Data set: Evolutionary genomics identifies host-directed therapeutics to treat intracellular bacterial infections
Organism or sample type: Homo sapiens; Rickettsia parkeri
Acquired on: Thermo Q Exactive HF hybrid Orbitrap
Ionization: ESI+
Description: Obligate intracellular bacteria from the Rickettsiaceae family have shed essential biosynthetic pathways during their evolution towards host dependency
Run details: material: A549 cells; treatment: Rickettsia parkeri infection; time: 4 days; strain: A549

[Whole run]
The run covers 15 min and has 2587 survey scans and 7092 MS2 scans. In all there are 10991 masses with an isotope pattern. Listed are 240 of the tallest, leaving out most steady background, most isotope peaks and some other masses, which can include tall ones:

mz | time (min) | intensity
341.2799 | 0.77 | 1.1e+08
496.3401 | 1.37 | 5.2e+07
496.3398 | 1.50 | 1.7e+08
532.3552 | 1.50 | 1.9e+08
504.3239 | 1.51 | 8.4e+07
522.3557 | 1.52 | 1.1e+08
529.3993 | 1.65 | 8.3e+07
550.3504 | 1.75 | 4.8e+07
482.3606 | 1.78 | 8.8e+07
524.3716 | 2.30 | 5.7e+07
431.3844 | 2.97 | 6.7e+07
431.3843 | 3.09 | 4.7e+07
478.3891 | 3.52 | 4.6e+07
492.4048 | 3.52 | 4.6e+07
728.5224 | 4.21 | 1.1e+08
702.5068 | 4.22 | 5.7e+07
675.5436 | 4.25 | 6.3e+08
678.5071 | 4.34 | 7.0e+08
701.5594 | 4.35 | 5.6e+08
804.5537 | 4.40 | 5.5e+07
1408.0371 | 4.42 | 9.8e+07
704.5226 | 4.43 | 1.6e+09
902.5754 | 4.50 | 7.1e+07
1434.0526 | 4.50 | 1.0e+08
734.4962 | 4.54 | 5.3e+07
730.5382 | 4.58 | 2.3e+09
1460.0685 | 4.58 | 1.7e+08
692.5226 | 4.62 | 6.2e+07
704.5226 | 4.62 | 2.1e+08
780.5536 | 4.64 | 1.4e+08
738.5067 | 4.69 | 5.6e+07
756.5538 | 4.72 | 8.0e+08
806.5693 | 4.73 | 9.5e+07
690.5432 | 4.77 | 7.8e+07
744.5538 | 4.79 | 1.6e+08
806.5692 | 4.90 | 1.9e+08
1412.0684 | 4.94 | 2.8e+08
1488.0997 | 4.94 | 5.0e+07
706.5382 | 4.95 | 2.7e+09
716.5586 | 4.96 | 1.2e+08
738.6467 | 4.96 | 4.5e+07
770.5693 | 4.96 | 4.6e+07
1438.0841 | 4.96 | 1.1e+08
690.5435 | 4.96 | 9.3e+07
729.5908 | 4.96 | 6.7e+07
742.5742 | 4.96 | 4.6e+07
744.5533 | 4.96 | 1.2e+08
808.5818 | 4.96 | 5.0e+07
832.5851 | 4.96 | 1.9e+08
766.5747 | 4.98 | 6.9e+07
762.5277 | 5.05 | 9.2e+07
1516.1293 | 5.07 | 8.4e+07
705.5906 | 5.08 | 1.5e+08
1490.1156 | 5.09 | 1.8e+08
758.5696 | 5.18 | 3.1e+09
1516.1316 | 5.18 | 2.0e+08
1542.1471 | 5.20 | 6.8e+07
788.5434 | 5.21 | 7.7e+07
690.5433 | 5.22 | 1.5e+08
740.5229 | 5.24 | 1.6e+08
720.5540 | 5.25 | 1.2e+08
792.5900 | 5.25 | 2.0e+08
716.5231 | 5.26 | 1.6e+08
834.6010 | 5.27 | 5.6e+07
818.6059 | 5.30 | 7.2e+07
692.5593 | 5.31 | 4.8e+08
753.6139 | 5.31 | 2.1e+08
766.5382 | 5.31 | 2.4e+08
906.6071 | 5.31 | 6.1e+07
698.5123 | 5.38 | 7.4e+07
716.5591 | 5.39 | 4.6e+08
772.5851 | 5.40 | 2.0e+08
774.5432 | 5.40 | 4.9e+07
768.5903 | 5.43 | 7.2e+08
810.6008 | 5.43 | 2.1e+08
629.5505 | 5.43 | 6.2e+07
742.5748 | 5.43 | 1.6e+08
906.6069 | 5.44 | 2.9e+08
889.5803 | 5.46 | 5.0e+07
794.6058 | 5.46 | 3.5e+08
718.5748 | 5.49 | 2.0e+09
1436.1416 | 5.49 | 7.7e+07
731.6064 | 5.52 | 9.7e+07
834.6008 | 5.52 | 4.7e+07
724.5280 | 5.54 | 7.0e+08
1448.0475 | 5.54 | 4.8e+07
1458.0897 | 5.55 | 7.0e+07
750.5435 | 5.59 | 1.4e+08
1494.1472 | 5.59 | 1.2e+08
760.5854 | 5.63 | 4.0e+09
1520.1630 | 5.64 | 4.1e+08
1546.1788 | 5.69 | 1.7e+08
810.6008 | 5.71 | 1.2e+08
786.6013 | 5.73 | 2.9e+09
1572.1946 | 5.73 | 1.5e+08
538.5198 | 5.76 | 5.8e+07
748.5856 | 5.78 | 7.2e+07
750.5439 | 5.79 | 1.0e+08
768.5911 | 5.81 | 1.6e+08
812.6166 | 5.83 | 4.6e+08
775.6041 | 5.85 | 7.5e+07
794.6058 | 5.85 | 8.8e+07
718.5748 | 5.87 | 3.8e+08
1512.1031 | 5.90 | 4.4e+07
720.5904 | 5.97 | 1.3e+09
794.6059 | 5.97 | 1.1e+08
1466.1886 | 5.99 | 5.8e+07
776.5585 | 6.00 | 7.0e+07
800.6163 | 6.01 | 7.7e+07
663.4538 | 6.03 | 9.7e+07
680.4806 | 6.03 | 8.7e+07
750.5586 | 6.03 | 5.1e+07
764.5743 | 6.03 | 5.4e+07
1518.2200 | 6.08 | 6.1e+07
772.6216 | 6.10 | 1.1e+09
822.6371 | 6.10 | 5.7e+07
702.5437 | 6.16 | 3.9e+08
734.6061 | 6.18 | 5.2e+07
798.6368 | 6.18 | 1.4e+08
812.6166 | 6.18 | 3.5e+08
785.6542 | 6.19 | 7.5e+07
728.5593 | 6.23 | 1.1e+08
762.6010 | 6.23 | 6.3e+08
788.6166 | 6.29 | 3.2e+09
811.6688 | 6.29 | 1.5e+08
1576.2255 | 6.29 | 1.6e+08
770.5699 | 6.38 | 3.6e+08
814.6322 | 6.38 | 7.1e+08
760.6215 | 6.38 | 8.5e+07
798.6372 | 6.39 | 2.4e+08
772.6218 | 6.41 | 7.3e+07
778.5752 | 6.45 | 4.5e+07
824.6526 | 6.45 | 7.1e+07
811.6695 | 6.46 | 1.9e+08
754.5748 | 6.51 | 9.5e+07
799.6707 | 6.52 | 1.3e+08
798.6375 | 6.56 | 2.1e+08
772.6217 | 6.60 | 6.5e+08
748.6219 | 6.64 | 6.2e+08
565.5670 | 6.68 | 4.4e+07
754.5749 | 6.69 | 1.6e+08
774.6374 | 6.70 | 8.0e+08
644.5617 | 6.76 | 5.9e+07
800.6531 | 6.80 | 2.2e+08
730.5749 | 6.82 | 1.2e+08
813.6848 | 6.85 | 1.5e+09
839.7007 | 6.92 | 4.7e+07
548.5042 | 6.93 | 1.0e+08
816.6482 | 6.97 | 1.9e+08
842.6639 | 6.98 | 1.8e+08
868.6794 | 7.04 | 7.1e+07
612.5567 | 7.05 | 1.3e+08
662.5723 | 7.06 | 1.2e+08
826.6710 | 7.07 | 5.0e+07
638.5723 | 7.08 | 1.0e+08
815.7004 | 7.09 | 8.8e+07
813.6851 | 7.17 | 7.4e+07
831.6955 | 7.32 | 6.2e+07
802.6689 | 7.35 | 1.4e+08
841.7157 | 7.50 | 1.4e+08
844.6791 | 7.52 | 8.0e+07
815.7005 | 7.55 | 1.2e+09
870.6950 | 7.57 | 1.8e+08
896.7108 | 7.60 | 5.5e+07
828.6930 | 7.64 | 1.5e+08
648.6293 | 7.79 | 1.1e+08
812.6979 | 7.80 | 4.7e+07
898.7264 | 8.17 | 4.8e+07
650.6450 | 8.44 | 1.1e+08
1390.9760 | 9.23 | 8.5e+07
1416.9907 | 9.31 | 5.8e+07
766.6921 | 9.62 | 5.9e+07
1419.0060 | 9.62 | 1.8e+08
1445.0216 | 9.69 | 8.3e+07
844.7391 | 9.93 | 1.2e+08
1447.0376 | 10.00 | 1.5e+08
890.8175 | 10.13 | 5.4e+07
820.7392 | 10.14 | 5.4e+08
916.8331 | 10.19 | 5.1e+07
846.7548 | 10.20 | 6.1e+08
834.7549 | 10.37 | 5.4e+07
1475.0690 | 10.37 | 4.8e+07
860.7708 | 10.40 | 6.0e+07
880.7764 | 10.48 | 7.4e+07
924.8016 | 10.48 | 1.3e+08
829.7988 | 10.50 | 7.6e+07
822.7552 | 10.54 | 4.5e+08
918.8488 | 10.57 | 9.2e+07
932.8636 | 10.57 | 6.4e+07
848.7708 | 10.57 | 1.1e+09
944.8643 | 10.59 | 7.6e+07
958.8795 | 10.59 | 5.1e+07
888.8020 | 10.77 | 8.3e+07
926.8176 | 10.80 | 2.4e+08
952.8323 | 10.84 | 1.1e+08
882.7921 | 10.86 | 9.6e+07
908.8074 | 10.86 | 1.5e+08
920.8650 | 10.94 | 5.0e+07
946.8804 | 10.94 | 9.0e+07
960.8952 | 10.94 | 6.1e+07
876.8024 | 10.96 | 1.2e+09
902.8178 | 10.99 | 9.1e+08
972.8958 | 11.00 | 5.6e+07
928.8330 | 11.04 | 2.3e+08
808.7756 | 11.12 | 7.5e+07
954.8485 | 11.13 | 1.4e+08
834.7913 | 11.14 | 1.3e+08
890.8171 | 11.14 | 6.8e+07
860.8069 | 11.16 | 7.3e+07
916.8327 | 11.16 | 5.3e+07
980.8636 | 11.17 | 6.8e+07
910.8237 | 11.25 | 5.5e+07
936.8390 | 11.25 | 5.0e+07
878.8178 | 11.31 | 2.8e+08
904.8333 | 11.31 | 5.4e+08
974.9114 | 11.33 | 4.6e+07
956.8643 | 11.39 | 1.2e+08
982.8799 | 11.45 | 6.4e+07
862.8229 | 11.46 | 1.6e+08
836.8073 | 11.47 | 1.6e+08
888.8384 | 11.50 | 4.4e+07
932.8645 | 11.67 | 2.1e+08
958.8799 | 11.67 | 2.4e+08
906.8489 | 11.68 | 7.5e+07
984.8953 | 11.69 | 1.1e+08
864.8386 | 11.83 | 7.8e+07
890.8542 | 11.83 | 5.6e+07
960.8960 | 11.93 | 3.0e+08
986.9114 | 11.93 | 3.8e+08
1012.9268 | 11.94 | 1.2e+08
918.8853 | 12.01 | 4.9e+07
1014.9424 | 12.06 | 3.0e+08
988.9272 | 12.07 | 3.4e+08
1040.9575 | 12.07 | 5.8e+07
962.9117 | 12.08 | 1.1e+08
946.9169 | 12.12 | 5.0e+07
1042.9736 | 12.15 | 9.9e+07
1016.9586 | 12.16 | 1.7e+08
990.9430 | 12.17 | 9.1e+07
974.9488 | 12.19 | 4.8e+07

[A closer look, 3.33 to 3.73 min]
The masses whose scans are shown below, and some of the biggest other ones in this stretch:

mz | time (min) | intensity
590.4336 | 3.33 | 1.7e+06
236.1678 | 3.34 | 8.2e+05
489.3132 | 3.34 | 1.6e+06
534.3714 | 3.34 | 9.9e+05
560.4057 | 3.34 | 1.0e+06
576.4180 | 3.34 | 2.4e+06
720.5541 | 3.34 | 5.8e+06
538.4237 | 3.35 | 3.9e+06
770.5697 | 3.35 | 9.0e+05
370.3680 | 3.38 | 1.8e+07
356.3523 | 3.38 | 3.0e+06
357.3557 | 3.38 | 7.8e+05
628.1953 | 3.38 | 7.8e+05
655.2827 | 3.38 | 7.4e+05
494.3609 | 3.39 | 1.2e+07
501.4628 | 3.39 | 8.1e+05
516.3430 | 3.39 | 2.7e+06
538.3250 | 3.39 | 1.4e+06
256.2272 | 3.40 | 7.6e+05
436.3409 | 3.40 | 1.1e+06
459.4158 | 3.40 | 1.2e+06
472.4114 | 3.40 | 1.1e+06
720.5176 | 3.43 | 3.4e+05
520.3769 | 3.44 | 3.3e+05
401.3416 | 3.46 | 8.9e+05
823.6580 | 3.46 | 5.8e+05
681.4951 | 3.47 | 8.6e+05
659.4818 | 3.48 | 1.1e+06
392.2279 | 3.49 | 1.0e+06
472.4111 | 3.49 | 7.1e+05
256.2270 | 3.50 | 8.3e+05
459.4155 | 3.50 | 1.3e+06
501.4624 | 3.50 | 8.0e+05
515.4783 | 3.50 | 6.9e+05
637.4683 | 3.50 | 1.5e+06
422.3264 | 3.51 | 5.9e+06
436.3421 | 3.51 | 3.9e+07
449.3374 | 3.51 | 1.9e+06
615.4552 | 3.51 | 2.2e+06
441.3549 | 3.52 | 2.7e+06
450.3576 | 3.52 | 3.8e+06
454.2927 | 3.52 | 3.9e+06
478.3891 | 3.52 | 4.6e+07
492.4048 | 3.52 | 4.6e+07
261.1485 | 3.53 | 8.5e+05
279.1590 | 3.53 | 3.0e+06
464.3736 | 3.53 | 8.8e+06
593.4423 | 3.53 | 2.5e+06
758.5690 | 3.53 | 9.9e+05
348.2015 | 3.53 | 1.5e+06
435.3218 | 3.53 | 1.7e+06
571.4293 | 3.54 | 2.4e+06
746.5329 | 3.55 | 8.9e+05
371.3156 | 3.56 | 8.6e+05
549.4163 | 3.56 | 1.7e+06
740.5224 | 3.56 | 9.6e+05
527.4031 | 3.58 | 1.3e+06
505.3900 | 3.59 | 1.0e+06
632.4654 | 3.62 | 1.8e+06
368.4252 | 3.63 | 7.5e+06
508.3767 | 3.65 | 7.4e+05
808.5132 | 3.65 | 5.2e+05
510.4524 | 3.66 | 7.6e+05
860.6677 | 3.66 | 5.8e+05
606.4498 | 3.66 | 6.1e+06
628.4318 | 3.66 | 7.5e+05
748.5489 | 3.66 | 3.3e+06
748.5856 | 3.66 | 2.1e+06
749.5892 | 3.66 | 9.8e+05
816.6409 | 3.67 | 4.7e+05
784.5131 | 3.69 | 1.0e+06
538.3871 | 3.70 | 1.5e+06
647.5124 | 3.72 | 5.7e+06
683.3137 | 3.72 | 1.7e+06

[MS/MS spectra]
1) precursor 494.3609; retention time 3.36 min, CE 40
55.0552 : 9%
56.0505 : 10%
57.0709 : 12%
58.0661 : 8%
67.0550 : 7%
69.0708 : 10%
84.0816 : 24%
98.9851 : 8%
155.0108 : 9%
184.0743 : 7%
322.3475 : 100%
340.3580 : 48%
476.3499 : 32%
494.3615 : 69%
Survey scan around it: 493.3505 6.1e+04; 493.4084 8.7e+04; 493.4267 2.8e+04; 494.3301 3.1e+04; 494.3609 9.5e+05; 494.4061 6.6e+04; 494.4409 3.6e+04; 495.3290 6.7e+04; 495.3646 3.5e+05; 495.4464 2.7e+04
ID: Composition C25H53NO6P+; not identified further.

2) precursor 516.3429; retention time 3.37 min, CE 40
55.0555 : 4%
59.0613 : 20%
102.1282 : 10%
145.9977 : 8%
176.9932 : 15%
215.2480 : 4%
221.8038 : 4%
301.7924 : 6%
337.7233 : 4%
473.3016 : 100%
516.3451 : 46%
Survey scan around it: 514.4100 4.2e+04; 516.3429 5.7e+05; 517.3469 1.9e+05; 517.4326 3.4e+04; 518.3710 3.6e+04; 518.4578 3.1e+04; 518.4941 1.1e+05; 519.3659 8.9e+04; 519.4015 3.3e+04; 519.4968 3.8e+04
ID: Appears at about the same time as scan 1, and together they fit one molecule, C25H52NO6P, as [M+H]+ there and [M+Na]+ here. So this ion is probably C25H52NNaO6P+.

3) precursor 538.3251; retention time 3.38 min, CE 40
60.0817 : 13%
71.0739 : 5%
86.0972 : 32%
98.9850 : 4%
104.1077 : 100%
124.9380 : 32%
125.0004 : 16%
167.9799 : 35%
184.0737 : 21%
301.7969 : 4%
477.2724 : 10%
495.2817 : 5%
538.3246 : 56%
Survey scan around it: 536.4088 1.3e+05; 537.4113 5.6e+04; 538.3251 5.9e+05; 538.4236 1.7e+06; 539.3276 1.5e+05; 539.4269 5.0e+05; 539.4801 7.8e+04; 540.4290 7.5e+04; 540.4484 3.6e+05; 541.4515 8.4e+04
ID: Comes out with scan 1, and together they fit one molecule, C25H52NO6P, as [M+H]+ there and [M+2Na-H]+ here. Going by this scan only: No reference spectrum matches. Formula: undetermined. By mass alone: 104.1077 C5H14NO+, 86.0972 C5H12N+, 60.0817 C3H10N+. Often a marker: 104.1077 (choline); isomers are possible. The spectrum may be mixed.

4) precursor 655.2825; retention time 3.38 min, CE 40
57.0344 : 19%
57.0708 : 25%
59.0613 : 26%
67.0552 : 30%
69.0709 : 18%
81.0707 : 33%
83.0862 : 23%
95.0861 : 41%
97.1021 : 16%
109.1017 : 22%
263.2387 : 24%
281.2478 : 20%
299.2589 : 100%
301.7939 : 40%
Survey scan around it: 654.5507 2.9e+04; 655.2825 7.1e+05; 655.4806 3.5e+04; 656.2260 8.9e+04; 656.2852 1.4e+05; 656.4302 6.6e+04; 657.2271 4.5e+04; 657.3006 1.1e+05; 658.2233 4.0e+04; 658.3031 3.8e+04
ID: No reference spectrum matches. Formula: undetermined. By mass alone: 109.1017 C8H13+, 97.1021 C7H13+, 95.0861 C7H11+, 83.0862 C6H11+, 81.0707 C6H9+, 69.0709 C5H9+, 67.0552 C5H7+, 59.0613 C2H7N2+, 57.0344 C3H5O+.

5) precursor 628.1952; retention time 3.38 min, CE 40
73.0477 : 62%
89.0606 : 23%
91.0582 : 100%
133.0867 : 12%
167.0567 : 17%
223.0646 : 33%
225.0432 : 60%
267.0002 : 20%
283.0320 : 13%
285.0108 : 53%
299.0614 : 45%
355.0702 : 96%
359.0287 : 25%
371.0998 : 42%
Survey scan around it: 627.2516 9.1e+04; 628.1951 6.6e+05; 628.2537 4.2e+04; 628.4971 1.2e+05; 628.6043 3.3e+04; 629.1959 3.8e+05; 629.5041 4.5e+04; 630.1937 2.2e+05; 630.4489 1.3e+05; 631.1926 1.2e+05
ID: Reads as siloxane background ion.

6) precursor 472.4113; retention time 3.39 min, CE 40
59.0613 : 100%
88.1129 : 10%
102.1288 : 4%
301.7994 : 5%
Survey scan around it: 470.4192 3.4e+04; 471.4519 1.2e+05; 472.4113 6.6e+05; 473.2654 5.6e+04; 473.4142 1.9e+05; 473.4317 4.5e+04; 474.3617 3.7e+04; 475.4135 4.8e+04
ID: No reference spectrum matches. Ranked ion formulas (unconfirmed): C26H54N3O4+, score 0.08. By mass alone: 88.1129 C5H14N+, 59.0613 C2H7N2+.

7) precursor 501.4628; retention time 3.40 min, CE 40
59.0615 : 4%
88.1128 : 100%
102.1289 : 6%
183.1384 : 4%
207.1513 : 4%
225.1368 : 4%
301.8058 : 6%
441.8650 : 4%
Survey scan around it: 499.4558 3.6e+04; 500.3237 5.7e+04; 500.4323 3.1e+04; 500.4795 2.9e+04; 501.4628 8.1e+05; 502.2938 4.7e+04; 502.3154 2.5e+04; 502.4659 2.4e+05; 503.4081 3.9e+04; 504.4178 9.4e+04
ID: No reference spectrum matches. Ranked ion formulas (unconfirmed): C29H61N2O4+, score 0.34. By mass alone: 102.1289 C6H16N+, 88.1128 C5H14N+.

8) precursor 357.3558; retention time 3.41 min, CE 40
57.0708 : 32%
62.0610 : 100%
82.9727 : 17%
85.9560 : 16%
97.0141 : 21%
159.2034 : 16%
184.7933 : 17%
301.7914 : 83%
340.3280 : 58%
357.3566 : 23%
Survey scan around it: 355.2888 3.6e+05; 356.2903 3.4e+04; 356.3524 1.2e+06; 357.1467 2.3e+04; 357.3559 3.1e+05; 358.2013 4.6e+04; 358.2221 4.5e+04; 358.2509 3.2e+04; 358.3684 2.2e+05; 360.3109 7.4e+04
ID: Composition C22H46NO2+; not identified further. What was isolated is the M+1 isotope of that ion.

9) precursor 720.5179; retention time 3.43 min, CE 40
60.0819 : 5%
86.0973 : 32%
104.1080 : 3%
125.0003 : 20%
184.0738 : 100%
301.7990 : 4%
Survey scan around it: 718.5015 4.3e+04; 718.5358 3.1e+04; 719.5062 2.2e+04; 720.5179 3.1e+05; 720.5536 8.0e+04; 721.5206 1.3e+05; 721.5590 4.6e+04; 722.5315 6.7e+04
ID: A weak lead: PC 30:1;O, C38H75NO9P, [M]+.
Peak assignments:
- 184.0738 C5H15NO4P+
- 125.0003 C2H6O4P+
- 86.0973 C5H12N+
- 60.0819 C3H10N+

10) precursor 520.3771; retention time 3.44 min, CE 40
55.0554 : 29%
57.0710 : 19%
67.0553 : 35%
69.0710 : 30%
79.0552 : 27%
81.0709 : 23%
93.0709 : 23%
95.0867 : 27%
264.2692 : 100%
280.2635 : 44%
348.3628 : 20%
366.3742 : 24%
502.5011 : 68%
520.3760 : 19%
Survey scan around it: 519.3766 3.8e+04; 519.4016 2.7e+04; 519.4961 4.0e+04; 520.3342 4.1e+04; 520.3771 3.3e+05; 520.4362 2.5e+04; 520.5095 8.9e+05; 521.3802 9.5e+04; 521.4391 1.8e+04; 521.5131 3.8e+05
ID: Tentative composition C27H55NO6P+. The call may need more than this one scan. The spectrum may be mixed.
Peak assignments:
- 520.3760 C27H55NO6P+ (precursor)
- 366.3742 C24H48NO+
- 95.0867 C7H11+
- 93.0709 C7H9+
- 81.0709 C6H9+
- 79.0552 C6H7+
- 69.0710 C5H9+
- 67.0553 C5H7+
- 57.0710 C4H9+
- 55.0554 C4H7+

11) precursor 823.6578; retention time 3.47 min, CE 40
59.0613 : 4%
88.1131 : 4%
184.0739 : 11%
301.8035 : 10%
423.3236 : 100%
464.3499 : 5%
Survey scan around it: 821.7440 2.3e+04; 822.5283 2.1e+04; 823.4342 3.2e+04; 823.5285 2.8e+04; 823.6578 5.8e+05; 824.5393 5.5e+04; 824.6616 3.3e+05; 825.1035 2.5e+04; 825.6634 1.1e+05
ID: Tentative composition C54H88NaO4+. Another ion of the same compound would help confirm this.

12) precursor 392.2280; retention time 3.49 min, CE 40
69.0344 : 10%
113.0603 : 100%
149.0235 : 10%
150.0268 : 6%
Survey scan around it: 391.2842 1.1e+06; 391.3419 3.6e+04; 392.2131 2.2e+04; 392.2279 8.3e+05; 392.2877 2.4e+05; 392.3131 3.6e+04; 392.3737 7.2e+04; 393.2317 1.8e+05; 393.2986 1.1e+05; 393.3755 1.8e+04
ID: Likely C=C(C)C(=O)OCCOCCOCCOCCOCCOC(=O)C(=C)C (C18H30O8, [M+NH4]+).
Peak assignments:
- 149.0235 C8H5O3+
- 113.0603 C6H9O2+ (*CCOC(=O)C(=C)C)
- 69.0344 C4H5O+ (*C(=O)C(=C)C)
Chance of each structure for C18H30O8 [M+NH4]+:
- C=C(C)C(=O)OCCOCCOCCOCCOCCOC(=O)C(=C)C: 70%
- none of these: 30%

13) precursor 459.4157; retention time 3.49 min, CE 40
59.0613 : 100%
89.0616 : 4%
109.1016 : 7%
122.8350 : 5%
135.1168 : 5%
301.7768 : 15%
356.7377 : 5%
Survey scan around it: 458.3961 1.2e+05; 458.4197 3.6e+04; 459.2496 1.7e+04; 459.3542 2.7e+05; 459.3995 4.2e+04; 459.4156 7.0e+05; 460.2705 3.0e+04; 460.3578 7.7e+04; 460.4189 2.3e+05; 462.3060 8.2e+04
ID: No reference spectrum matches. Ranked ion formulas (unconfirmed): C26H55N2O4+, score 0.22. By mass alone: 109.1016 C8H13+, 59.0613 C2H7N2+.

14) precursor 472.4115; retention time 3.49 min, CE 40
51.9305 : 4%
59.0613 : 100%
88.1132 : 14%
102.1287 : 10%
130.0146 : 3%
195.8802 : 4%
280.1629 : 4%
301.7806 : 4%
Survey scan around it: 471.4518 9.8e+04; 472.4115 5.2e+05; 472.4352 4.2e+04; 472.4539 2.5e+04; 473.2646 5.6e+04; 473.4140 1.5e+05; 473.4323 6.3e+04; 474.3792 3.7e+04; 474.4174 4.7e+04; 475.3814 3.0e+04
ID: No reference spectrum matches. Ranked ion formulas (unconfirmed): C26H54N3O4+, score 0.11. By mass alone: 102.1287 C6H16N+, 88.1132 C5H14N+, 59.0613 C2H7N2+.

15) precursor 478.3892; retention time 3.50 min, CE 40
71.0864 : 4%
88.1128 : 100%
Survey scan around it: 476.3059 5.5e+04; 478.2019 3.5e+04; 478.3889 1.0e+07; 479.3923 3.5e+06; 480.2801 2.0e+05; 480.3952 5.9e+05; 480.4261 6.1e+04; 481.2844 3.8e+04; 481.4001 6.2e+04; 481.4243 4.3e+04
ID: Tentative composition C29H52NO4+.
Peak assignments:
- 88.1128 C5H14N+

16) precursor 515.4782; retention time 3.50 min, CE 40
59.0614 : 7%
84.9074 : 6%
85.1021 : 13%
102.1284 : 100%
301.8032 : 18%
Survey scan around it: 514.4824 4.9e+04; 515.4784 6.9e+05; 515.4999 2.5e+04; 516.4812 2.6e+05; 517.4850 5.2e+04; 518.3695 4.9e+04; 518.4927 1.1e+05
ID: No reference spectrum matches. Ranked ion formulas (unconfirmed): C30H63N2O4+, score 0.16. By mass alone: 102.1284 C6H16N+, 85.1021 C6H13+.

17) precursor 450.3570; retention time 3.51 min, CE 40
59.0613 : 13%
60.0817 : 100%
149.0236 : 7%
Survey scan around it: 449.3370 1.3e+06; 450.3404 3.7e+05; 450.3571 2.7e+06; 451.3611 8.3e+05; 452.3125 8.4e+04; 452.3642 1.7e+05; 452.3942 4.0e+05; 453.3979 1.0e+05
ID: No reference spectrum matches. Formula: undetermined. By mass alone: 60.0817 C3H10N+, 59.0613 C2H7N2+.

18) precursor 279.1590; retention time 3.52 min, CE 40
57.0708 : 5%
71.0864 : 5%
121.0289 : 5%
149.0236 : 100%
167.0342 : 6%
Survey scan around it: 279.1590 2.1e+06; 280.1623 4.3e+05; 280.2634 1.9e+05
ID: [M+H]+ of C16H22O4; best candidate, uncertain: MEHP, CCCCC(CC)COC(=O)c1ccccc1C(=O)O.
Peak assignments:
- 167.0342 C8H7O4+
- 149.0236 C8H5O3+
- 121.0289 C7H5O2+
- 71.0864 C5H11+
- 57.0708 C4H9+
Chance of each structure for C16H22O4 [M+H]+:
- MEHP, CCCCC(CC)COC(=O)c1ccccc1C(=O)O: 66%
- Octyl hydrogen phthalate, CCCCCCCCOC(=O)c1ccccc1C(=O)O: 4%
- none of these: 30%

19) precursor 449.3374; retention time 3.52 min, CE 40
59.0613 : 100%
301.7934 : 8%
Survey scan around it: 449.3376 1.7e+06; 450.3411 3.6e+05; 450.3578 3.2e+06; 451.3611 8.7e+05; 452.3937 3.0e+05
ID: Tentative composition C26H45N2O4+. This scan alone may not settle the call.
Peak assignments:
- 59.0613 C2H7N2+
Chance of each structure for C26H41NO4 [M+NH4]+:
- CC(CCC(=O)NCC(=O)O)C1CCC2C3CC=C4CC(O)CCC4(C)C3CCC12C: 12%
- none of these: 88%

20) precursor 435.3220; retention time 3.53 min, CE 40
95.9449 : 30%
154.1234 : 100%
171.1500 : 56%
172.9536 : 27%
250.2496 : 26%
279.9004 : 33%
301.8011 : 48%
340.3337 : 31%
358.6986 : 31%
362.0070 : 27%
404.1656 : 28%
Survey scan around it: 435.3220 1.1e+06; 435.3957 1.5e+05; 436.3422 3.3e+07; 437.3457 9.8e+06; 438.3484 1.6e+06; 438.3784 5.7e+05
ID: Tentative composition C25H43N2O4+. Much of the strong signal is not assigned to this ion.

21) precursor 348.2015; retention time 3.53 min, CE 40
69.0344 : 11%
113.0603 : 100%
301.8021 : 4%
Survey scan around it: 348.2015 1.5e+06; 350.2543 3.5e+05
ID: Tentatively Tetraethylene glycol dimethacrylate, C=C(C)C(=O)OCCOCCOCCOCCOC(=O)C(=C)C or a related isomer (C16H26O7, [M+NH4]+).
Peak assignments:
- 113.0603 C6H9O2+
- 69.0344 C4H5O+
Chance of each structure for C16H26O7 [M+NH4]+:
- Tetraethylene glycol dimethacrylate, C=C(C)C(=O)OCCOCCOCCOCCOC(=O)C(=C)C: 40%
- none of these: 60%

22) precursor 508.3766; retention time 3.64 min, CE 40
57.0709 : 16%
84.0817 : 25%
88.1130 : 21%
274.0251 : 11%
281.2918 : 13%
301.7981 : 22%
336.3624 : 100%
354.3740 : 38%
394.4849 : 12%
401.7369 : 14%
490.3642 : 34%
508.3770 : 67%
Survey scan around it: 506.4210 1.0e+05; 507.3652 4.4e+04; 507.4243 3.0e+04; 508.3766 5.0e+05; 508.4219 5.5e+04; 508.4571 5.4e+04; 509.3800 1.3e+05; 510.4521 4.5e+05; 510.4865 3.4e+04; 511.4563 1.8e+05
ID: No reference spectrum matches. Formula: undetermined. By mass alone: 88.1130 C5H14N+, 84.0817 C5H10N+. Often a marker: 84.0817 (lysine or pipecolate immonium); isomers are possible.

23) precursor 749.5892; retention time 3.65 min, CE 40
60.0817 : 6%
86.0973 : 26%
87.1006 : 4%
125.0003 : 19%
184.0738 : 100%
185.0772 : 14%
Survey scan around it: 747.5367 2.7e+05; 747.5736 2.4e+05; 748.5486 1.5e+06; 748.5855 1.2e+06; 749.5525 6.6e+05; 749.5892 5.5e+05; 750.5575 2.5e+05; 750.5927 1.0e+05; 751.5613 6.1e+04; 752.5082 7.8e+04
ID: Lipid PC 33:0 (C41H82NO8P, [M+H]+); chains and positions are not fixed. What was isolated is the M+1 isotope of that ion. The spectrum may be mixed.

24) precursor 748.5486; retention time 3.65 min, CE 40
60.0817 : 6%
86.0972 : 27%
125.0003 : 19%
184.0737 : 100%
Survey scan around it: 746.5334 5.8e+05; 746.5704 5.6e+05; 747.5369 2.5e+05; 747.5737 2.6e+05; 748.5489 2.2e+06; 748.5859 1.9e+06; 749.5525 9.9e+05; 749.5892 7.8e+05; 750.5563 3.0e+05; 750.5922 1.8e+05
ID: Likely the lipid PC 32:1;O (C40H78NO9P, [M+H]+).
Peak assignments:
- 184.0737 C5H15NO4P+
- 125.0003 C2H6O4P+
- 86.0972 C5H12N+
- 60.0817 C3H10N+

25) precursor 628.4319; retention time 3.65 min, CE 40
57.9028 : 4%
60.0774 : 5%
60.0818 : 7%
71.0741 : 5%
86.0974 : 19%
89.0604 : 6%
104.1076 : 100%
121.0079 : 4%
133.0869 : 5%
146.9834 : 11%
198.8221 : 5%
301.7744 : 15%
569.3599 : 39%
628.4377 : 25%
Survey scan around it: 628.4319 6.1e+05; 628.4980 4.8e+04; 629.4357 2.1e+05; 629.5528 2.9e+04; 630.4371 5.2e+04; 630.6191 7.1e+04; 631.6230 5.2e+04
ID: Likely the lipid LPC 24:1 (C32H64NO7P, [M+Na]+).
Peak assignments:
- 628.4377 C32H64NNaO7P+ (precursor)
- 569.3599 C29H55NaO7P+ loss of C3H9N
- 146.9834 C2H5NaO4P+
- 104.1076 C5H14NO+
- 86.0974 C5H12N+
- 60.0818 C3H10N+

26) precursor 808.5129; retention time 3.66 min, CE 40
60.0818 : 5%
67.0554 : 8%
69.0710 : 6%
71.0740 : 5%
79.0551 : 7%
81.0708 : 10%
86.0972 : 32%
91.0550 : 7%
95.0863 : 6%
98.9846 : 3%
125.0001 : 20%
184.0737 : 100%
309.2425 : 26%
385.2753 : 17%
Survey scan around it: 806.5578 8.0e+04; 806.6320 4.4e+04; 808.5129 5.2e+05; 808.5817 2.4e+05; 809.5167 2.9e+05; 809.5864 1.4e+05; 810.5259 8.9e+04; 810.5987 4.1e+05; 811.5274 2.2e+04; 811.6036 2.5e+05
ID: Likely the lipid PS 38:6 (C44H74NO10P, [M+H]+).
Peak assignments:
- 184.0737 C5H15NO4P+
- 125.0001 C2H6O4P+
- 95.0863 C7H11+
- 91.0550 C7H7+
- 86.0972 C5H12N+
- 81.0708 C6H9+
- 79.0551 C6H7+
- 69.0710 C5H9+
- 67.0554 C5H7+
- 60.0818 C3H10N+

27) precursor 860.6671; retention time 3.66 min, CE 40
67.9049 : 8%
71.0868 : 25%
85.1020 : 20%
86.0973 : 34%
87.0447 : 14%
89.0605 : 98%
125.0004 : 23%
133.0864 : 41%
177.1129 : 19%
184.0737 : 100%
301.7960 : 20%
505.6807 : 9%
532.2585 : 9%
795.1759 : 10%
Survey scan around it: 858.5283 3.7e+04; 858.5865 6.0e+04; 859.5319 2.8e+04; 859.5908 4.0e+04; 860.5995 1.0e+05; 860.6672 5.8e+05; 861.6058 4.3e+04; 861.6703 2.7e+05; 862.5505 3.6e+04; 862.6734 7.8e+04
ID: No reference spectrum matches. Formula: undetermined. By mass alone: 133.0864 C6H13O3+, 89.0605 C4H9O2+, 87.0447 C4H7O2+, 86.0973 C5H12N+, 85.1020 C6H13+. Often a marker: 133.0864 (polyethylene glycol unit), 89.0605 (polyethylene glycol unit); isomers are possible.

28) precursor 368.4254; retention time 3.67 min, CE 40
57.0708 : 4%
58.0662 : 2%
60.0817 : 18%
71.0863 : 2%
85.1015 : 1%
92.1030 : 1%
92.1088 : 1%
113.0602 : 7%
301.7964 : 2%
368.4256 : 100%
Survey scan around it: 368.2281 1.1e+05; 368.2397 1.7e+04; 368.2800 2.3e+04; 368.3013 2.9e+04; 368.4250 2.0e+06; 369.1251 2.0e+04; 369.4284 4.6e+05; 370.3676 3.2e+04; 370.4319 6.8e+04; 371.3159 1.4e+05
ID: [M]+ of C25H54N; probably docosyl(trimethyl)azanium, CCCCCCCCCCCCCCCCCCCCCC[N+](C)(C)C or a near isomer.
Peak assignments:
- 368.4256 C25H54N+ (precursor)
- 85.1015 C6H13+
- 71.0863 C5H11+
- 60.0817 C3H10N+
- 58.0662 C3H8N+
- 57.0708 C4H9+

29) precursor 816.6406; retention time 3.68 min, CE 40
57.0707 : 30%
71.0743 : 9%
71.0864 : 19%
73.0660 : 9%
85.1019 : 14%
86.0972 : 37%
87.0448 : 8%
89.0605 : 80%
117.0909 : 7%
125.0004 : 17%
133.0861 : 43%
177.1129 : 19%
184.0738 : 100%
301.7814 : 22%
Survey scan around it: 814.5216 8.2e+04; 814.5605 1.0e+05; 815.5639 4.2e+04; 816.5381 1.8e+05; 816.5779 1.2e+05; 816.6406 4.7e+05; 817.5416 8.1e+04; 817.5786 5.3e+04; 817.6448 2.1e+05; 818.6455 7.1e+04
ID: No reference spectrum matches. Formula: undetermined. By mass alone: 89.0605 C4H9O2+, 87.0448 C4H7O2+, 86.0972 C5H12N+, 85.1019 C6H13+, 71.0864 C5H11+, 57.0707 C4H9+. Often a marker: 89.0605 (polyethylene glycol unit); isomers are possible.

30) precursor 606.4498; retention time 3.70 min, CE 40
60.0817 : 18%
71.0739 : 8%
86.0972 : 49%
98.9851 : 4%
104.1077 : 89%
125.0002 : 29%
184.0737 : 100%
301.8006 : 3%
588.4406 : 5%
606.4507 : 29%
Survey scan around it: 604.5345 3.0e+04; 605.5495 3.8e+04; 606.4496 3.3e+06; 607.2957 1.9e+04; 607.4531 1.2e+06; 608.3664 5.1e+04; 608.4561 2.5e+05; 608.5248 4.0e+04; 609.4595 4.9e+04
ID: Appears at about the same time as scan 25, and together they fit one molecule, C32H64NO7P, as [M+Na]+ there and [M+H]+ here. LPC 24:1, C32H64NO7P, [M+H]+; lysophosphatidylcholine by its class-specific fragments.
Peak assignments:
- 606.4507 C32H65NO7P+ (precursor)
- 588.4406 C32H63NO6P+ loss of H2O
- 184.0737 C5H15NO4P+
- 125.0002 C2H6O4P+
- 104.1077 C5H14NO+
- 86.0972 C5H12N+
- 60.0817 C3H10N+

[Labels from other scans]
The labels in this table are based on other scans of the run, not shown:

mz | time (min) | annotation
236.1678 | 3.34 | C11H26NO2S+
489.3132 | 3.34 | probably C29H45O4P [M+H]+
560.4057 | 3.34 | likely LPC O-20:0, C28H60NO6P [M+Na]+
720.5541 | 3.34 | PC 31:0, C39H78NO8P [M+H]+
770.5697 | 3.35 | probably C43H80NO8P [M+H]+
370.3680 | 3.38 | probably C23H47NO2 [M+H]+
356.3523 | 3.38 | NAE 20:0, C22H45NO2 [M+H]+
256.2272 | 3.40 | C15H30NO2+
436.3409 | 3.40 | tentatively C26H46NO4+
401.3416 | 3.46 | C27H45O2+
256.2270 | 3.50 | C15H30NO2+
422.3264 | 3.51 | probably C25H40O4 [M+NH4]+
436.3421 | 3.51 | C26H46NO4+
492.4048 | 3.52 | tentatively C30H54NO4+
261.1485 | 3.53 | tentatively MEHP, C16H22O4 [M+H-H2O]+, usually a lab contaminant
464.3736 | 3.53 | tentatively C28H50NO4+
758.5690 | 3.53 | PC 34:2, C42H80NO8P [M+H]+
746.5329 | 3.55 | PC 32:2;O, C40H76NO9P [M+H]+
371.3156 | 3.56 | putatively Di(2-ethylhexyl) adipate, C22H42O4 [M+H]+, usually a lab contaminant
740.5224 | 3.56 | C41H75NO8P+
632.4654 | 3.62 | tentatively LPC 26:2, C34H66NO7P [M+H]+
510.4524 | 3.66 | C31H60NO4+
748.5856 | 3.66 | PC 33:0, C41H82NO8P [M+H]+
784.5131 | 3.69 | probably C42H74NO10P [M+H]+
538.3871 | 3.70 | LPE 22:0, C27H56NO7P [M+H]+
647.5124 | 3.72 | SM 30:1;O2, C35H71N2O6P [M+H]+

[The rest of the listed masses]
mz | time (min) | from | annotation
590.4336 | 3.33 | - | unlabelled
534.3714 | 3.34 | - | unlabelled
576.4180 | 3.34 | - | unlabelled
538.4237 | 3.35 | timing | probably [M+H]+ of the molecule that gives 560.4057 (likely LPC O-20:0)
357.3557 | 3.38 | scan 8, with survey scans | probably an isotope peak of 356.3523
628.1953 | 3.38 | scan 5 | probably a siloxane background ion
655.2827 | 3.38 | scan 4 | unlabelled
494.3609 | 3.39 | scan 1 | probably C25H53NO6P+, which with 516.3430 and 538.3250 fits [M+H]+ of C25H52NO6P
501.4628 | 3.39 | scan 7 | unlabelled
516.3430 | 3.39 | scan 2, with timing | probably [M+Na]+ of the molecule that gives 494.3609 (C25H52NO6P)
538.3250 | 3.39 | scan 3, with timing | probably [M+2Na-H]+ of the molecule that gives 494.3609 (C25H52NO6P)
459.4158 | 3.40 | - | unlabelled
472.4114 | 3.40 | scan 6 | unlabelled
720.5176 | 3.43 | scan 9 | tentatively PC 30:1;O, C38H75NO9P [M]+
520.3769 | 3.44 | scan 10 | tentatively C27H55NO6P+ (the spectrum may be mixed)
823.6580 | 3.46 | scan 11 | tentatively C54H88NaO4+
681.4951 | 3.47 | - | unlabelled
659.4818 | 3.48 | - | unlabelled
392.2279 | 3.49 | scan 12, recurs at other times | likely C=C(C)C(=O)OCCOCCOCCOCCOCCOC(=O)C(=C)C, C18H30O8 [M+NH4]+, usually a lab contaminant (perhaps background, or a peak's tail)
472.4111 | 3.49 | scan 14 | unlabelled
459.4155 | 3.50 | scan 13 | unlabelled
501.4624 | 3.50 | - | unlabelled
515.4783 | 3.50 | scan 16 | unlabelled
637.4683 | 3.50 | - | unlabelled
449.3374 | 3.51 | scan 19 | tentatively C26H45N2O4+
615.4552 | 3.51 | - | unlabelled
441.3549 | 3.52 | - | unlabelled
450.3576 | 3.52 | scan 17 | unlabelled
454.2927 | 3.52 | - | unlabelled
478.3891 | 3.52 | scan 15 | tentatively C29H52NO4+
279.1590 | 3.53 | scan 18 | tentatively MEHP, C16H22O4 [M+H]+, usually a lab contaminant
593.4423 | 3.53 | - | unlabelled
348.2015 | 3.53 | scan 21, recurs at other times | tentatively Tetraethylene glycol dimethacrylate or an isomer, C16H26O7 [M+NH4]+, usually a lab contaminant (perhaps background, or a peak's tail)
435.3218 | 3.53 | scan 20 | tentatively C25H43N2O4+ (the spectrum may be mixed)
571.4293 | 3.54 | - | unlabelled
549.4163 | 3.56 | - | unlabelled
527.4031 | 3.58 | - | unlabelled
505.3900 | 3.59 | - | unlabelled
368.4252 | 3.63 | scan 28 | likely docosyl(trimethyl)azanium or an isomer, C25H54N [M]+, usually a lab contaminant
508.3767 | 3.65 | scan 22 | unlabelled
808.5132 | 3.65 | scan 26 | likely PS 38:6, C44H74NO10P [M+H]+
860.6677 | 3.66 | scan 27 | unlabelled
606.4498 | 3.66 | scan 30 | LPC 24:1, C32H64NO7P [M+H]+
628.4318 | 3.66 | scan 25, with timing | probably [M+Na]+ of the molecule that gives 606.4498 (LPC 24:1)
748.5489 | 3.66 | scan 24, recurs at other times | likely PC 32:1;O, C40H78NO9P [M+H]+ (perhaps background, or a peak's tail)
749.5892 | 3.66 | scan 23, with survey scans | probably an isotope peak of 748.5856
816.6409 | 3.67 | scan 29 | unlabelled
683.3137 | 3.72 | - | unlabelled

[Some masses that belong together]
- At 3.34 min, 2 masses probably come from one molecule, likely LPC O-20:0 (C28H60NO6P): 560.4057 [M+Na]+ and 538.4237 [M+H]+.
- At 3.39 min, 3 masses probably come from one molecule, C25H52NO6P: 494.3609 [M+H]+, 516.3430 [M+Na]+ and 538.3250 [M+2Na-H]+.
- At 3.66 min, 2 masses probably come from one molecule, LPC 24:1 (C32H64NO7P): 606.4498 [M+H]+ and 628.4318 [M+Na]+.